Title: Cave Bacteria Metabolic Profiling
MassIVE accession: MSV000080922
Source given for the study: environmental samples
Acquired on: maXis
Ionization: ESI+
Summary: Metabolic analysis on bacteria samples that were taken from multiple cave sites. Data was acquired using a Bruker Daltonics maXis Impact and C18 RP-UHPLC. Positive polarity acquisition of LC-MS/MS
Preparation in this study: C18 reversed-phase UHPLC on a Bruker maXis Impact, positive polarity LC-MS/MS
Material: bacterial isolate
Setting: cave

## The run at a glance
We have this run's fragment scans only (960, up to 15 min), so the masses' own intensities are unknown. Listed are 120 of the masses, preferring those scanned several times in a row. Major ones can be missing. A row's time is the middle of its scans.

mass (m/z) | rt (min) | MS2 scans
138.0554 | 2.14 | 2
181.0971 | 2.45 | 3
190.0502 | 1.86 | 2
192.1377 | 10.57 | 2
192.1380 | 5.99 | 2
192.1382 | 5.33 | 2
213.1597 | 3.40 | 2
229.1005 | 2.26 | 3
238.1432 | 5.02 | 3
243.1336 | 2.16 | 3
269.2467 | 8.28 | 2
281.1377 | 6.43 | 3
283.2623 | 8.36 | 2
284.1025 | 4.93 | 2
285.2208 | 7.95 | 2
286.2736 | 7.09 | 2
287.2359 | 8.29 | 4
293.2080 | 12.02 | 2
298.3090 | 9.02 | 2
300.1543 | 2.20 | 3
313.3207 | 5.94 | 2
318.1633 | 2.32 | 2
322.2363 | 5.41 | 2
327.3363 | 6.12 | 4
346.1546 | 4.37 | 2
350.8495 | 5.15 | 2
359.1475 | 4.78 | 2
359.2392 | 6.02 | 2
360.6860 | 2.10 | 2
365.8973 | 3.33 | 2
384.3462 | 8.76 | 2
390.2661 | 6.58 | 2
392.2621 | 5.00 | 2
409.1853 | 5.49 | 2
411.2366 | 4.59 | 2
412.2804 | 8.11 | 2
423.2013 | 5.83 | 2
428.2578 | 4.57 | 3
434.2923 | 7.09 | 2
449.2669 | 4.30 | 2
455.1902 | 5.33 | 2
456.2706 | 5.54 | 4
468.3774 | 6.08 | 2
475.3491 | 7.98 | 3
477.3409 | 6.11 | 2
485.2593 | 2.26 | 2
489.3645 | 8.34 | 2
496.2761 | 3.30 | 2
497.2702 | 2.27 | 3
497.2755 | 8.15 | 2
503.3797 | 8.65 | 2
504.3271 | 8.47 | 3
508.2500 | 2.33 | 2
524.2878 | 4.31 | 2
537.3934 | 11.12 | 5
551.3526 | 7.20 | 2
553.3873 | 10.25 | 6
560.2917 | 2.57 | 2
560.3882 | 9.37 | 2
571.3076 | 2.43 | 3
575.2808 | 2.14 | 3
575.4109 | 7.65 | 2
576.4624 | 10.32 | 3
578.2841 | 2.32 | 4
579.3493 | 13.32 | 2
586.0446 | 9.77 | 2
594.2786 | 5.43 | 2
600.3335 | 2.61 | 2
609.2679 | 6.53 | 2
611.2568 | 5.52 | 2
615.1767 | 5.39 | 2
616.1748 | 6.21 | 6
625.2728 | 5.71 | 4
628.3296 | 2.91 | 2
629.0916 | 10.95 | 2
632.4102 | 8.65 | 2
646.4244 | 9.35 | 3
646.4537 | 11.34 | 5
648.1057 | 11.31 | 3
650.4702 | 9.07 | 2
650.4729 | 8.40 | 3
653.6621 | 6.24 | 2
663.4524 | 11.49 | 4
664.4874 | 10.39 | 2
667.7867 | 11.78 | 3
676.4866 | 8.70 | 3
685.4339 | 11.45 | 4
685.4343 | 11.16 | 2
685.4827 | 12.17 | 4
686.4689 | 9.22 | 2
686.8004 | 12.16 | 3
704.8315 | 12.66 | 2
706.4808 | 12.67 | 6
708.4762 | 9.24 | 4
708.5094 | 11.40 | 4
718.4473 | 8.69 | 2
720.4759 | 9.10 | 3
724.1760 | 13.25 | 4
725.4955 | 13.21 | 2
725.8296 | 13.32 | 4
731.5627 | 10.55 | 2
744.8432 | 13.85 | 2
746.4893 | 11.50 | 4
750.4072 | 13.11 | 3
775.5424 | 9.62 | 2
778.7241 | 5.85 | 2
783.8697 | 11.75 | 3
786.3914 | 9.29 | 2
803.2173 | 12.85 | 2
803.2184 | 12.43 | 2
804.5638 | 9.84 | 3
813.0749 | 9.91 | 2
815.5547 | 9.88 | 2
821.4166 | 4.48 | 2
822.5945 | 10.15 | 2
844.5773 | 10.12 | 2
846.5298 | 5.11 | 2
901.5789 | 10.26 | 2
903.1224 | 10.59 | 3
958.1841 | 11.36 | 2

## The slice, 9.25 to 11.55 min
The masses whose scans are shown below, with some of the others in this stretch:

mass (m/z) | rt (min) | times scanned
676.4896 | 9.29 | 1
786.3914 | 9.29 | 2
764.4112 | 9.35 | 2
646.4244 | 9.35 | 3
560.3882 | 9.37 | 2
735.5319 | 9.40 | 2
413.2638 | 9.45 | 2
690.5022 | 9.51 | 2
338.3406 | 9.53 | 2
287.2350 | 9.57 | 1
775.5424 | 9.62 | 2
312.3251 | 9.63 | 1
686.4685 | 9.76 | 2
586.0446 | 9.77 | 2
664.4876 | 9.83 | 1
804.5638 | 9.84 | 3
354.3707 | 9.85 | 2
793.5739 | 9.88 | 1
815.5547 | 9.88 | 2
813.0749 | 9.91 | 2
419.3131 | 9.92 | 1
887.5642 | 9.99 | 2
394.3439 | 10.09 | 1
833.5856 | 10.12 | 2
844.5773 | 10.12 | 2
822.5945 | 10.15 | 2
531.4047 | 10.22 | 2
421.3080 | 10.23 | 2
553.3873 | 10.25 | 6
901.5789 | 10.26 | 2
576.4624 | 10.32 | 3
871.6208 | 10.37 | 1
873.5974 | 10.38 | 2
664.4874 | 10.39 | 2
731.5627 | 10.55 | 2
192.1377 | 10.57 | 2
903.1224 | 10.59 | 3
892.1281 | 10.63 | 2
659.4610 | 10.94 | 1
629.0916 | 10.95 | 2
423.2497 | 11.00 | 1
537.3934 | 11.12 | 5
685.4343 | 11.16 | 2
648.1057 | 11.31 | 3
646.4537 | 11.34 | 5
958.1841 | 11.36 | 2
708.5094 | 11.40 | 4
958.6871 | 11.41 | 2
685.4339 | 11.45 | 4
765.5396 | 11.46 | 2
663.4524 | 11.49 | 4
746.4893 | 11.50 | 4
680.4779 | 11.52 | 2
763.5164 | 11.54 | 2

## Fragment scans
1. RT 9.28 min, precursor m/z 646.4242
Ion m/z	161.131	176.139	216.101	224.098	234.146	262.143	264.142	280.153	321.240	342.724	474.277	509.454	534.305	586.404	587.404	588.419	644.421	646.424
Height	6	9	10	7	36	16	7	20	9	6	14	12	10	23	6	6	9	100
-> Ion formula probably C35H61NNaO8+. A better scan would help confirm this.
Peaks: 176.139 = C10H19NNa+; 234.146 = C12H21NNaO2+; 264.142 = C11H22NO6+; 474.277 = C25H41NNaO6+; 509.454 = C32H61O4+; 534.305 = C27H45NNaO8+; 586.404 = C33H57NNaO6+ (C2H4O2 lost)

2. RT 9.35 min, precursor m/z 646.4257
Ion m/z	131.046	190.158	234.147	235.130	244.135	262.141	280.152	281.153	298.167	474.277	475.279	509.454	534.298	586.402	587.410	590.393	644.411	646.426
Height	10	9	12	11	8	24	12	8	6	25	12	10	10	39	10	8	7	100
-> Ion formula probably C35H61NNaO8+.
Peaks: 131.046 = C7H8NaO+; 244.135 = C15H18NO2+; 298.167 = C15H24NO5+; 474.277 = C25H41NNaO6+; 509.454 = C32H61O4+; 534.298 = C27H45NNaO8+; 586.402 = C33H57NNaO6+ (C2H4O2 lost); 646.426 = precursor

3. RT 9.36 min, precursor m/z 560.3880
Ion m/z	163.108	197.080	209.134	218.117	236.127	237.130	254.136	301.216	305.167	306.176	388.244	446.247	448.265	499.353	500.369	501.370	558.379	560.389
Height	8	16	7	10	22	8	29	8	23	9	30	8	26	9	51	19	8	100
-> Likely formula C31H55NO6 ([M+Na]+, ion C31H55NNaO6+).
Peaks: 163.108 = C9H16NaO+; 209.134 = C16H17+; 388.244 = C21H35NNaO4+; 446.247 = C23H37NNaO6+; 448.265 = C23H39NNaO6+; 500.369 = C29H51NNaO4+ (C2H4O2 lost); 560.389 = precursor

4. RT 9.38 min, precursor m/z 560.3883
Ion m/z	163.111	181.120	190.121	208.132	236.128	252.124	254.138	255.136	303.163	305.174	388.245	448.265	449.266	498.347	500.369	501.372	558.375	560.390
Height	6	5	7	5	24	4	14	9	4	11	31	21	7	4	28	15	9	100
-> Likely formula C31H55NO6 ([M+Na]+, ion C31H55NNaO6+).
Peaks: 163.111 = C11H15O+; 252.124 = C13H18NO4+; 388.245 = C21H35NNaO4+; 448.265 = C23H39NNaO6+; 500.369 = C29H51NNaO4+ (C2H4O2 lost); 560.390 = precursor

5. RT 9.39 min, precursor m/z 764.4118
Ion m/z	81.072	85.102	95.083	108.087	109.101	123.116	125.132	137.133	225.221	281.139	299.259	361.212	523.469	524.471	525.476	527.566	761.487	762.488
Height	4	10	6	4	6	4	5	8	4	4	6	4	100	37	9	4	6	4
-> By mass alone: 137.133 C10H17+, 85.102 C6H13+.

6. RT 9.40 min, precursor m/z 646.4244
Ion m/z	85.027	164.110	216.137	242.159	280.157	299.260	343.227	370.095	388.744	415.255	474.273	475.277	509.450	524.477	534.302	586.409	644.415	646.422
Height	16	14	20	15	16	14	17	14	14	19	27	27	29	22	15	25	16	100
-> Ion formula probably C35H61NNaO8+. A better scan would help confirm this.
Peaks: 280.157 = C15H22NO4+; 509.450 = C32H61O4+; 534.302 = C27H45NNaO8+; 646.422 = precursor

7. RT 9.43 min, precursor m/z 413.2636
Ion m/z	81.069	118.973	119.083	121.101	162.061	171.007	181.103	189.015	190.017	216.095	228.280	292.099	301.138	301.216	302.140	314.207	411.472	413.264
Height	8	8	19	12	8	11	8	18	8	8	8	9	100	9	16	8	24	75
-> Ion formula probably C24H38NaO4+. Class: Benzene and substituted derivatives.
Peaks: 118.973 = C4NaO3+; 121.101 = C9H13+; 181.103 = C14H13+; 189.015 = C8H6NaO4+; 301.138 = C16H22NaO4+; 413.264 = precursor
Structure candidates for C24H38O4 [M+Na]+, most likely first: Dioctyl Phthalate, CCCCCCCCOC(=O)c1ccccc1C(=O)OCCCCCCCC 0.11; Diisooctyl phthalate, CC(C)CCCCCOC(=O)c1ccccc1C(=O)OCCCCCC(C)C 0.04; bis(2-ethylhexyl) benzene-1,3-dicarboxylate, CCCCC(CC)COC(=O)c1cccc(C(=O)OCC(CC)CCCC)c1 0.03; something else 0.82

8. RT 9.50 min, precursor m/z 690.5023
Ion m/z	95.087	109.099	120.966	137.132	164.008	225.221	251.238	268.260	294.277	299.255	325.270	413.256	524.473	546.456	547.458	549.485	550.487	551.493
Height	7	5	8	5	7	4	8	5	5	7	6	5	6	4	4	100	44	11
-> Composition C37H73NO8P+; not identified further. Class: Glycerophospholipids.
Peaks: 95.087 = C7H11+; 109.099 = C8H13+; 137.132 = C10H17+; 225.221 = C15H29O+; 251.238 = C17H31O+; 268.260 = C17H34NO+; 294.277 = C19H36NO+; 299.255 = C18H35O3+; 325.270 = C20H37O3+; 549.485 = C35H65O4+

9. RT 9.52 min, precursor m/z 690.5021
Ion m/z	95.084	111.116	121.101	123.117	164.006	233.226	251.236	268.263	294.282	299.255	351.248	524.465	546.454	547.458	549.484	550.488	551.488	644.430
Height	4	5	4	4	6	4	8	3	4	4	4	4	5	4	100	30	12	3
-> Likely formula C37H72NO8P ([M+H]+, ion C37H73NO8P+). Class: Glycerophospholipids.
Peaks: 95.084 = C7H11+; 111.116 = C8H15+; 121.101 = C9H13+; 251.236 = C17H31O+; 294.282 = C19H36NO+; 299.255 = C18H35O3+; 546.454 = C34H60NO4+; 549.484 = C35H65O4+

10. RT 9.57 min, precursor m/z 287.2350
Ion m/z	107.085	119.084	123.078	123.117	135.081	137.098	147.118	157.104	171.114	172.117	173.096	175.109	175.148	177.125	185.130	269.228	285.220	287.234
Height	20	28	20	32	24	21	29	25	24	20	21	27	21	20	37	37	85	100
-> Ion formula probably C20H31O+.

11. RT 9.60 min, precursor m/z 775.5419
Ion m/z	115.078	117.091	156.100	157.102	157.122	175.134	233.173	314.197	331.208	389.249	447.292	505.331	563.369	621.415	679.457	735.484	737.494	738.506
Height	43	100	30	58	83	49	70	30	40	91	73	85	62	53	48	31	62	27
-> Ion formula probably C42H80O10P+.
Peaks: 117.091 = C6H13O2+; 157.102 = C12H13+; 157.122 = C9H17O2+; 175.134 = C9H19O3+; 233.173 = C12H25O4+; 563.369 = C29H56O8P+; 621.415 = C32H62O9P+; 679.457 = C35H68O10P+ (C7H12 lost)

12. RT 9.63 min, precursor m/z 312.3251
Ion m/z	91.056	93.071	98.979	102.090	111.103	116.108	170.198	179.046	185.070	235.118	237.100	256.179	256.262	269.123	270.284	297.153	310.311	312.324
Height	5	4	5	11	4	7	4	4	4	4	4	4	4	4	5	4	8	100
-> Ion formula probably C20H42NO+. A better scan would help confirm this.

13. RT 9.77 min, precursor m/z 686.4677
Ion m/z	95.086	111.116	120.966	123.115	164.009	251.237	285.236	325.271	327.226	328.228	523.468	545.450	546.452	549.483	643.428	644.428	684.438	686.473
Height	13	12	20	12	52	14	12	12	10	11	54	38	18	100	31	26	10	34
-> Probably PE 30:0, C35H70NO8P, as [M+Na]+. This ion alone may not settle the call.
Peaks: 95.086 = C7H11+; 111.116 = C8H15+; 545.450 = C33H62NaO4+; 549.483 = C33H66NaO4+; 643.428 = C33H65NaO8P+ (C2H5N lost); 644.428 = C32H64NNaO8P+ (C3H6 lost); 686.473 = precursor

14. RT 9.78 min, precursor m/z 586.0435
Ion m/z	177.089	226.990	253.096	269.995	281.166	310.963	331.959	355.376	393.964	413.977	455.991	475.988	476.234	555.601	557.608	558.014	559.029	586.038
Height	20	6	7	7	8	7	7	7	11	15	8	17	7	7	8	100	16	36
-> Mass differences fit HCN to 559.029, C2H4 to 558.014.

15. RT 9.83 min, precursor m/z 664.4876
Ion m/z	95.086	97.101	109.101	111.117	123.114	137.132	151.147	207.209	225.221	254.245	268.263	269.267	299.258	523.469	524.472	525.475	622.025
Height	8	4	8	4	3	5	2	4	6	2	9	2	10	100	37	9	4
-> Comes out with scan 13, and the two masses fit one molecule, C35H70NO8P, as [M+Na]+ there and [M+H]+ here. PE 30:0, C35H70NO8P, [M+H]+; phosphatidylethanolamine by its class-specific fragments.
Peaks: 95.086 = C7H11+; 97.101 = C7H13+; 109.101 = C8H13+; 137.132 = C10H17+; 225.221 = C15H29O+; 268.263 = C17H34NO+; 299.258 = C18H35O3+; 523.469 = C33H63O4+

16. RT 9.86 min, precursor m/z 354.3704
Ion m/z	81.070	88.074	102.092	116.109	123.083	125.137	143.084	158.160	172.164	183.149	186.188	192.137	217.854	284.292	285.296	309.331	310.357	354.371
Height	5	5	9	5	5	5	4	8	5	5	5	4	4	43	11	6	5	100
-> Likely formula C23H47NO ([M+H]+, ion C23H48NO+).

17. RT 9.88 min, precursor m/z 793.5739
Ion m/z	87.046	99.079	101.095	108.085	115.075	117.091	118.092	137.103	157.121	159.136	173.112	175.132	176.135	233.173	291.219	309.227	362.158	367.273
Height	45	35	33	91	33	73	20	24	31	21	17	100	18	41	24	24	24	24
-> By mass alone: 87.046 C4H7O2+.

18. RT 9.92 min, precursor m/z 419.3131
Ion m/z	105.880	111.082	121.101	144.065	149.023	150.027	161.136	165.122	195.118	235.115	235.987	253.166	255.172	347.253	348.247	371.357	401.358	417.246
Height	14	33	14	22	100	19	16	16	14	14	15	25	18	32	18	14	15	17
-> Ion formula probably C26H43O4+. A better scan would help confirm this. Much of the strong signal is not assigned to this ion.

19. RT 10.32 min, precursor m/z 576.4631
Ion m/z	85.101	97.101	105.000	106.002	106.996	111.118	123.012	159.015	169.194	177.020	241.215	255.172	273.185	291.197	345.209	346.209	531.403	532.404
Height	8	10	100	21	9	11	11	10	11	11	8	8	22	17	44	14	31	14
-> Likely formula C32H62O5S ([M+NH4]+, ion C32H66NO5S+). Class: Carboxylic acids and derivatives.
Peaks: 85.101 = C6H13+; 97.101 = C7H13+; 105.000 = C3H5O2S+; 111.118 = C8H15+; 123.012 = C3H7O3S+; 169.194 = C12H25+; 241.215 = C15H29O2+; 255.172 = C18H23O+; 531.403 = C30H59O5S+ (C2H7N lost)

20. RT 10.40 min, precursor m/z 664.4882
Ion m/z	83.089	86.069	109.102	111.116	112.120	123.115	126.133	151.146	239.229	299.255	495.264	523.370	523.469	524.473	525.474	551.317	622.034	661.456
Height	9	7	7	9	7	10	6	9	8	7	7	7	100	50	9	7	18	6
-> PE 30:0, C35H70NO8P, [M+H]+; phosphatidylethanolamine by its class-specific fragments. Only the total of carbons and double bonds is known.
Peaks: 109.102 = C8H13+; 111.116 = C8H15+; 123.115 = C9H15+; 299.255 = C18H35O3+; 523.370 = C27H56O7P+; 523.469 = C33H63O4+

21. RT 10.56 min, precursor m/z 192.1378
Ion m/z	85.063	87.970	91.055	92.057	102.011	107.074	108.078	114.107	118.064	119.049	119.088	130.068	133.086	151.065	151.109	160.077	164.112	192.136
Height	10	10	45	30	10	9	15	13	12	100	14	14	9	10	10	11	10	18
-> Likely formula C12H17NO ([M+H]+, ion C12H18NO+).
Peaks: 85.063 = C5H9O+; 91.055 = C7H7+; 118.064 = C8H8N+ (C4H10O lost); 119.049 = C8H7O+ (C4H11N lost)
Structure candidates for C12H17NO [M+H]+, most likely first: DEET, CCN(CC)C(=O)c1cccc(C)c1 0.26; something else 0.74

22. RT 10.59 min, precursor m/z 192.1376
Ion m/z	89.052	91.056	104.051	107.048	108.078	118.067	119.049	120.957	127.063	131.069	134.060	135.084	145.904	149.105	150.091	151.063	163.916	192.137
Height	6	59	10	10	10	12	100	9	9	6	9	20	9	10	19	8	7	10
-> Likely formula C12H17NO ([M+H]+, ion C12H18NO+). Class: Benzene and substituted derivatives.
Peaks: 104.051 = C7H6N+ (C5H12O lost); 107.048 = C7H7O+ (C5H11N lost); 119.049 = C8H7O+ (C4H11N lost); 134.060 = C8H8NO+ (C4H10 lost); 150.091 = C9H12NO+ (C3H6 lost); 192.137 = precursor
Structure candidates for C12H17NO [M+H]+, most likely first: DEET, CCN(CC)C(=O)c1cccc(C)c1 0.39; something else 0.61

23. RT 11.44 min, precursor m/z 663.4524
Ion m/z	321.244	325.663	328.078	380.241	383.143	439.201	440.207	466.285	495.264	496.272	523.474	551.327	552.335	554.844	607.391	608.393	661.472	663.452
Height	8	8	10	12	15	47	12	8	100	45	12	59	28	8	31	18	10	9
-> [M+H]+ of C42H63O4P. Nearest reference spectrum Tris(2,4-di-tert-butylphenyl)phosphate, O(c1ccc(C(C)(C)C)cc1C(C)(C)C)P(=O)(Oc1ccc(C(C)(C)C)cc1C(C)(C)C)Oc1ccc(C(C)(C)C)cc1C(C)(C)C; the fit is partial, so an isomer is as likely. Compound class: Organic acids and derivatives > Organic phosphoric acids and derivatives.
Peaks: 383.143 = C22H24O4P+; 439.201 = C26H32O4P+; 495.264 = C30H40O4P+; 551.327 = C34H48O4P+; 607.391 = C38H56O4P+ (C4H8 lost); 663.452 = precursor

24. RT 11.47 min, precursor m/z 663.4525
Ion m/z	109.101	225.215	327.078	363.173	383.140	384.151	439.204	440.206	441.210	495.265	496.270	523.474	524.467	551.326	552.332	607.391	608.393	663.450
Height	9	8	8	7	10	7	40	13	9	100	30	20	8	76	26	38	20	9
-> Formula C42H63O4P, ion [M+H]+. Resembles Tris(2,4-di-tert-butylphenyl)phosphate (CC(C)(C)c1ccc(OP(=O)(Oc2ccc(C(C)(C)C)cc2C(C)(C)C)Oc2ccc(C(C)(C)C)cc2C(C)(C)C)c(C(C)(C)C)c1) but not peak for peak; possibly an isomer. Compound class: Organic acids and derivatives > Organic phosphoric acids and derivatives.
Peaks: 383.140 = C22H24O4P+; 439.204 = C26H32O4P+; 495.265 = C30H40O4P+; 551.326 = C34H48O4P+; 607.391 = C38H56O4P+ (C4H8 lost)

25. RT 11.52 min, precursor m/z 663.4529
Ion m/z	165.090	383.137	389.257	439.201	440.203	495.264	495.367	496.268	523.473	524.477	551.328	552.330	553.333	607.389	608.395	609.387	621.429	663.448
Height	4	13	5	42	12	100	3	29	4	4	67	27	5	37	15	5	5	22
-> Putatively Tris(2,4-di-tert-butylphenyl)phosphate (C42H63O4P, [M+H]+): CC(C)(C)c1ccc(OP(=O)(Oc2ccc(C(C)(C)C)cc2C(C)(C)C)Oc2ccc(C(C)(C)C)cc2C(C)(C)C)c(C(C)(C)C)c1. (Organic acids and derivatives / Organic phosphoric acids and derivatives).
Peaks: 383.137 = C22H24O4P+; 439.201 = C26H32O4P+; 495.264 = C30H40O4P+; 551.328 = C34H48O4P+; 607.389 = C38H56O4P+ (C4H8 lost); 663.448 = precursor

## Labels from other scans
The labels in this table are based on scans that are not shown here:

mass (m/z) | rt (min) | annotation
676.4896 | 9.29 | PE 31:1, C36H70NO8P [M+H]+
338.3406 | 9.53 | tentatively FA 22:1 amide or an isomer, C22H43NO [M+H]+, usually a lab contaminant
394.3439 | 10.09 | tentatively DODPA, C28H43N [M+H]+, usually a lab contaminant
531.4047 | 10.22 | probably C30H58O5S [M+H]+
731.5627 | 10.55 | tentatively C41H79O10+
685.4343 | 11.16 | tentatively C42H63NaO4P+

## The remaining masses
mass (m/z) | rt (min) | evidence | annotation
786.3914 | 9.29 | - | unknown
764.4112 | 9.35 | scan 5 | unknown
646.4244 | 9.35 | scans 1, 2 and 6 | tentatively C35H61NNaO8+
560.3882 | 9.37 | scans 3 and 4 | probably C31H55NO6 [M+Na]+
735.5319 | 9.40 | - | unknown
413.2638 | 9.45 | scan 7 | tentatively C24H38NaO4+
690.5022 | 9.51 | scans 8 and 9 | probably C37H72NO8P [M+H]+
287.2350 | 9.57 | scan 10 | tentatively C20H31O+
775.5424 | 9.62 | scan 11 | tentatively C42H80O10P+
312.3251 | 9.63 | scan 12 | tentatively C20H42NO+
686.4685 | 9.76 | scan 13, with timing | probably [M+Na]+ of the molecule that gives 664.4876 (PE 30:0)
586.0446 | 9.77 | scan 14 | unknown
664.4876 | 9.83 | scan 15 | PE 30:0, C35H70NO8P [M+H]+
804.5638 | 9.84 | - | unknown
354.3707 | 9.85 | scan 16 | probably C23H47NO [M+H]+
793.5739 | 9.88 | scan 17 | unknown
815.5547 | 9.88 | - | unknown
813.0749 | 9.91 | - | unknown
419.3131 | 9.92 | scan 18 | tentatively C26H43O4+ (the spectrum may be mixed)
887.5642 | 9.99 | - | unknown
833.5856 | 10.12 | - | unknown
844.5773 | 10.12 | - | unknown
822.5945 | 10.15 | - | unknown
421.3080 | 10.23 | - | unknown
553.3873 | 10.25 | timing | probably [M+Na]+ of the molecule that gives 531.4047 (C30H58O5S)
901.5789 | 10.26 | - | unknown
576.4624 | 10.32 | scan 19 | probably C32H62O5S [M+NH4]+
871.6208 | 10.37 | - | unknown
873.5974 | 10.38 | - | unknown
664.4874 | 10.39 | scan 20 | PE 30:0, C35H70NO8P [M+H]+
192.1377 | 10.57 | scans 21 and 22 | probably C12H17NO [M+H]+
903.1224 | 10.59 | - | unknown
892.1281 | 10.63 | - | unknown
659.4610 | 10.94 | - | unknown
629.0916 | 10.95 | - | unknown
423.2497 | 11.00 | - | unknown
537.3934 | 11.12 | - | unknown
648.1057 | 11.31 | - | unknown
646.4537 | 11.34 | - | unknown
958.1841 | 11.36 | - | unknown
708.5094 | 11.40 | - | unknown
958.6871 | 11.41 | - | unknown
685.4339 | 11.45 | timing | probably [M+Na]+ of the molecule that gives 663.4524 (putatively Tris(2,4-di-tert-butylphenyl)phosphate), usually a lab contaminant
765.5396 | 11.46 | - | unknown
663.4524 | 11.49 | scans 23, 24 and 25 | putatively Tris(2,4-di-tert-butylphenyl)phosphate, C42H63O4P [M+H]+, usually a lab contaminant
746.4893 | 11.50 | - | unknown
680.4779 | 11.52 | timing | probably [M+NH4]+ of the molecule that gives 663.4524 (putatively Tris(2,4-di-tert-butylphenyl)phosphate), usually a lab contaminant
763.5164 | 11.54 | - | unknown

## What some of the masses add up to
- At 9.83 min, 2 masses probably come from one molecule, PE 30:0 (C35H70NO8P): 664.4876 [M+H]+ and 686.4685 [M+Na]+.
- At 10.22 min, 2 masses probably come from one molecule, C30H58O5S: 531.4047 [M+H]+ and 553.3873 [M+Na]+.
- At 11.49 min, 3 masses probably come from one molecule, putatively Tris(2,4-di-tert-butylphenyl)phosphate (C42H63O4P), usually a lab contaminant: 663.4524 [M+H]+, 685.4339 [M+Na]+ and 680.4779 [M+NH4]+.